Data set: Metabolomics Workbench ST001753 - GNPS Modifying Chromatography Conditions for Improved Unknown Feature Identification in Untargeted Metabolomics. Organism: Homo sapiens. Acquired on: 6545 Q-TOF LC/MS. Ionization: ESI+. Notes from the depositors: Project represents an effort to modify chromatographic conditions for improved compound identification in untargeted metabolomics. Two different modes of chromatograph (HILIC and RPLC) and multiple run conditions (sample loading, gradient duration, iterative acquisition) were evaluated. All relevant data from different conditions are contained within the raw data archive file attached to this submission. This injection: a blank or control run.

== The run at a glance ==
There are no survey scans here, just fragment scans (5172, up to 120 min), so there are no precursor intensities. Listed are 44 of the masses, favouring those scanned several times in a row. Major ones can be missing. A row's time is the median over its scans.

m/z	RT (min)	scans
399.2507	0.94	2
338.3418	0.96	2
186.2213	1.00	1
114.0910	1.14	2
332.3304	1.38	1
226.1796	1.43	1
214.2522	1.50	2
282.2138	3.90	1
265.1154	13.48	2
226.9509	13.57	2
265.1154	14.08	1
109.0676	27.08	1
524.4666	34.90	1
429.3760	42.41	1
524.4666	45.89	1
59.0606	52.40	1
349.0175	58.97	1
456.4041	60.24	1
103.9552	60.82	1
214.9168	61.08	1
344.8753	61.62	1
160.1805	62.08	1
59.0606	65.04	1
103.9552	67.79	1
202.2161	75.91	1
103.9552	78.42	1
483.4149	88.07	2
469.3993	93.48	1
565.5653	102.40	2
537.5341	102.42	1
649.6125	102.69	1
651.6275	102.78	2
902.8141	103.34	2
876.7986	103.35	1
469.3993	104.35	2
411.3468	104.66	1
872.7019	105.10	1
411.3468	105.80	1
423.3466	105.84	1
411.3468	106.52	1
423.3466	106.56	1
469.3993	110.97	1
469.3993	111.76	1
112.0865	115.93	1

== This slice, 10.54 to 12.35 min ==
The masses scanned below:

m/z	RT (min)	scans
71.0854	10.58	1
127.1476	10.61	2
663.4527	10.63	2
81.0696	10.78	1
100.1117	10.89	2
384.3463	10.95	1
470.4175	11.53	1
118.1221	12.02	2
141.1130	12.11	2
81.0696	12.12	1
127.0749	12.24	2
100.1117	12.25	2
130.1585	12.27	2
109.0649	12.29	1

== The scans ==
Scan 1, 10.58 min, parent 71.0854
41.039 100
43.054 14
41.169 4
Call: Composition C5H11+; not identified further. Estimated probability 1.00.
Peaks:
43.054 C3H7+ (loss of C2H4)
41.039 C3H5+ (loss of C2H6)

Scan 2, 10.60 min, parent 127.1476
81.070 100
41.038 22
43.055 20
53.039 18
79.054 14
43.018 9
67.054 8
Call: Composition C9H19+; not identified further. Some main peaks are unassigned, so the spectrum may be mixed.

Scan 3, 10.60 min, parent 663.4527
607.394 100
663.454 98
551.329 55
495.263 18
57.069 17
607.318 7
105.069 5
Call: Likely Tris(2,4-di-tert-butylphenyl)phosphate, CC(C)(C)c1ccc(OP(=O)(Oc2ccc(C(C)(C)C)cc2C(C)(C)C)Oc2ccc(C(C)(C)C)cc2C(C)(C)C)c(C(C)(C)C)c1 (C42H63O4P, [M+H]+). Estimated probability 0.76.
Possible structures for C42H63O4P [M+H]+ (probability):
Tris(2,4-di-tert-butylphenyl)phosphate, CC(C)(C)c1ccc(OP(=O)(Oc2ccc(C(C)(C)C)cc2C(C)(C)C)Oc2ccc(C(C)(C)C)cc2C(C)(C)C)c(C(C)(C)C)c1, p=0.76
something else, p=0.24
Peaks:
663.454 precursor
607.394 C38H56O4P+ (loss of C4H8)
551.329 C34H48O4P+ (loss of C8H16)
495.263 C30H40O4P+ (loss of C12H24)
105.069 C8H9+
57.069 C4H9+ (piece *C(C)(C)C)

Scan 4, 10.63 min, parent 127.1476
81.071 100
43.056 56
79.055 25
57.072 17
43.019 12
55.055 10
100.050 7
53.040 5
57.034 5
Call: Tentative composition C9H19+. The call may need more than this one scan. Some main peaks are unassigned, so the spectrum may be mixed.

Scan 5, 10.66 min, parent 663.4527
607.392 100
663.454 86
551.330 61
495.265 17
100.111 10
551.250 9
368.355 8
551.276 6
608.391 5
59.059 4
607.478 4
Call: Likely Tris(2,4-di-tert-butylphenyl)phosphate, CC(C)(C)c1ccc(OP(=O)(Oc2ccc(C(C)(C)C)cc2C(C)(C)C)Oc2ccc(C(C)(C)C)cc2C(C)(C)C)c(C(C)(C)C)c1 (C42H63O4P, [M+H]+). Estimated probability 0.75. Class: Organic phosphoric acids and derivatives.
Possible structures for C42H63O4P [M+H]+ (probability):
Tris(2,4-di-tert-butylphenyl)phosphate, CC(C)(C)c1ccc(OP(=O)(Oc2ccc(C(C)(C)C)cc2C(C)(C)C)Oc2ccc(C(C)(C)C)cc2C(C)(C)C)c(C(C)(C)C)c1, p=0.75
something else, p=0.25
Peaks:
663.454 precursor
607.392 C38H56O4P+ (loss of C4H8)
551.330 C34H48O4P+ (loss of C8H16)
495.265 C30H40O4P+ (loss of C12H24)

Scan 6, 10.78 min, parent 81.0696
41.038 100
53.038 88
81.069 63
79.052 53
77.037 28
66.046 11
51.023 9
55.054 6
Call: Tentative composition C6H9+. May be an in-source fragment. Estimated probability 0.73.
Peaks:
55.054 C4H7+ (loss of C2H2)
53.038 C4H5+ (loss of C2H4)
51.023 C4H3+ (loss of C2H6)
41.038 C3H5+ (loss of C3H4)

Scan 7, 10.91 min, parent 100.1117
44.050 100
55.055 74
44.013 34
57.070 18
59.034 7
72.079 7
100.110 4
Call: Likely formula C6H13N ([M+H]+, ion C6H14N+). Estimated probability 0.87.
Peaks:
57.070 C4H9+ (loss of C2H5N)
55.055 C4H7+ (loss of C2H7N)
44.050 C2H6N+ (loss of C4H8)

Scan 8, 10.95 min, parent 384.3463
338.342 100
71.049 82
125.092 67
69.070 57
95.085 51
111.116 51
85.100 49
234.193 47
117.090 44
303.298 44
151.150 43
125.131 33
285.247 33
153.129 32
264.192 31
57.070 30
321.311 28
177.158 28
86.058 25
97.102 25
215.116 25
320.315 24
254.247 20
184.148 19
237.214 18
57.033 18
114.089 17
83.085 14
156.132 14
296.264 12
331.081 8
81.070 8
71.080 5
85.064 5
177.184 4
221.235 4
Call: Composition C23H46NO3+; not identified further.

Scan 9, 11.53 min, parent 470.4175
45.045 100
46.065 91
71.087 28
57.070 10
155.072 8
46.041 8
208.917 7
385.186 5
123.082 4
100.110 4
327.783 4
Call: Fragments with one fitting formula: 57.070 C4H9+, 46.065 C2H8N+. Formula: undetermined. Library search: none.

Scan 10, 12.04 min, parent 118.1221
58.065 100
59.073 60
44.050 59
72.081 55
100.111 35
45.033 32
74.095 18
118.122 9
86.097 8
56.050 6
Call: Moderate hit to N,N-Diethylethanolamine, CCN(CC)CCO; C6H15NO as [M+H]+. The formula is firmer than the structure. Class: Organonitrogen compounds.
Peaks:
118.122 precursor
100.111 C6H14N+ (loss of H2O)
74.095 C4H12N+ (loss of C2H4O)
72.081 C4H10N+ (loss of C2H6O)
58.065 C3H8N+ (loss of C3H8O)
56.050 C3H6N+
45.033 C2H5O+ (loss of C4H11N)
44.050 C2H6N+ (loss of C4H10O)

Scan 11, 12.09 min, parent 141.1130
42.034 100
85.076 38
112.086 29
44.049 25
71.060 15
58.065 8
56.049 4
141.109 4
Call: [M+H]+, C6H12N4, C1N2CN3CN1CN(C2)C3, Methenamine [level 2].
Peaks:
112.086 C5H10N3+ (loss of CH3N)
85.076 C4H9N2+ (loss of C2H4N2)
71.060 C3H7N2+ (loss of C3H6N2)
58.065 C3H8N+ (loss of C3H5N3)
44.049 C2H6N+ (loss of C4H7N3)
42.034 C2H4N+ (loss of C4H9N3)

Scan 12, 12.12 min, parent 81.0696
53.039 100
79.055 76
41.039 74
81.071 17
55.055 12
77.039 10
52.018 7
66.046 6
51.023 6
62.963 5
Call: Tentative composition C6H9+. Estimated probability 0.73.
Peaks:
55.055 C4H7+ (loss of C2H2)
53.039 C4H5+ (loss of C2H4)
51.023 C4H3+ (loss of C2H6)
41.039 C3H5+ (loss of C3H4)

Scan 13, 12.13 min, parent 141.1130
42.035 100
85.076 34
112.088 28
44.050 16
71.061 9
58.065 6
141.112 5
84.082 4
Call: Methenamine, C6H12N4, [M+H]+, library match (level 2). SMILES C1N2CN3CN1CN(C2)C3.
Peaks:
141.112 precursor
112.088 C5H10N3+ (loss of CH3N)
85.076 C4H9N2+ (loss of C2H4N2)
71.061 C3H7N2+ (loss of C3H6N2)
58.065 C3H8N+ (loss of C3H5N3)
44.050 C2H6N+ (loss of C4H7N3)
42.035 C2H4N+ (loss of C4H9N3)

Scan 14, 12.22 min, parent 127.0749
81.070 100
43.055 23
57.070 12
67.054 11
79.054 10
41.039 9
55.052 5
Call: Composition C7H11O2+; not identified further. Estimated probability 1.00.
Peaks:
81.070 C6H9+ (loss of CH2O2)
79.054 C6H7+ (loss of CH4O2)
67.054 C5H7+ (loss of C2H4O2)
57.070 C4H9+ (loss of C3H2O2)
43.055 C3H7+ (loss of C4H4O2)
41.039 C3H5+ (loss of C4H6O2)

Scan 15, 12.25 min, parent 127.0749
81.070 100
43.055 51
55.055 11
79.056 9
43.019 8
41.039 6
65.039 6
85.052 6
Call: Likely formula C7H10O2 ([M+H]+, ion C7H11O2+). Estimated probability 0.91.
Peaks:
81.070 C6H9+ (loss of CH2O2)
65.039 C5H5+ (loss of C2H6O2)
55.055 C4H7+ (loss of C3H4O2)
43.055 C3H7+ (loss of C4H4O2)
41.039 C3H5+ (loss of C4H6O2)

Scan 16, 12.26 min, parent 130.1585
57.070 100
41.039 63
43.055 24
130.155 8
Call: Composition C8H20N+; not identified further. Estimated probability 1.00. Class: Organonitrogen compounds.
Peaks:
57.070 C4H9+ (loss of C4H11N)
43.055 C3H7+ (loss of C5H13N)
41.039 C3H5+

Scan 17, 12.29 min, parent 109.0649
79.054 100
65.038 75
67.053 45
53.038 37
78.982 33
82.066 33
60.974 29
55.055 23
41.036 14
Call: Composition C7H9O+; not identified further. Estimated probability 0.91.
Peaks:
79.054 C6H7+ (loss of CH2O)
67.053 C5H7+ (loss of C2H2O)
65.038 C5H5+ (loss of C2H4O)
55.055 C4H7+ (loss of C3H2O)
53.038 C4H5+ (loss of C3H4O)

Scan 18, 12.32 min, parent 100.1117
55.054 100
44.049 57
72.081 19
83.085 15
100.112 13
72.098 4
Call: Likely formula C6H13N ([M+H]+, ion C6H14N+). Estimated probability 0.89.
Peaks:
100.112 precursor
83.085 C6H11+ (loss of NH3)
72.081 C4H10N+ (loss of C2H4)
55.054 C4H7+ (loss of C2H7N)
44.049 C2H6N+ (loss of C4H8)

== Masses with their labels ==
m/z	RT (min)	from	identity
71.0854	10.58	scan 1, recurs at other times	C5H11+ (perhaps background, or a peak's tail)
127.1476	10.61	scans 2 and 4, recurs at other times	probably C9H19+ (the spectrum may be mixed) (perhaps background, or a peak's tail)
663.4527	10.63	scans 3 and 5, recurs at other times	likely Tris(2,4-di-tert-butylphenyl)phosphate, C42H63O4P [M+H]+, usually a lab contaminant (perhaps background, or a peak's tail)
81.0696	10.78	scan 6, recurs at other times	tentatively C6H9+ (perhaps background, or a peak's tail)
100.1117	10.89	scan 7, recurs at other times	probably C6H13N [M+H]+ (perhaps background, or a peak's tail)
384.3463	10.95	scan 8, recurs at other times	probably C23H46NO3+ (perhaps background, or a peak's tail)
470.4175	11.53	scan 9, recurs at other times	unknown (perhaps background, or a peak's tail)
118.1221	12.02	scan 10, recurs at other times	tentatively N,N-Diethylethanolamine or an isomer, C6H15NO [M+H]+, usually a lab contaminant (perhaps background, or a peak's tail)
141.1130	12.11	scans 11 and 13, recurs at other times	putatively Methenamine, C6H12N4 [M+H]+, usually a lab contaminant (perhaps background, or a peak's tail)
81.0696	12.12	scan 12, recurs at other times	tentatively C6H9+ (perhaps background, or a peak's tail)
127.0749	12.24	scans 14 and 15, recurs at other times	probably C7H10O2 [M+H]+ (perhaps background, or a peak's tail)
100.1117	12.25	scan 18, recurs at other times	probably C6H13N [M+H]+ (perhaps background, or a peak's tail)
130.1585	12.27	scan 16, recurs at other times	C8H20N+ (perhaps background, or a peak's tail)
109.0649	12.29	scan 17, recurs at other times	C7H9O+ (perhaps background, or a peak's tail)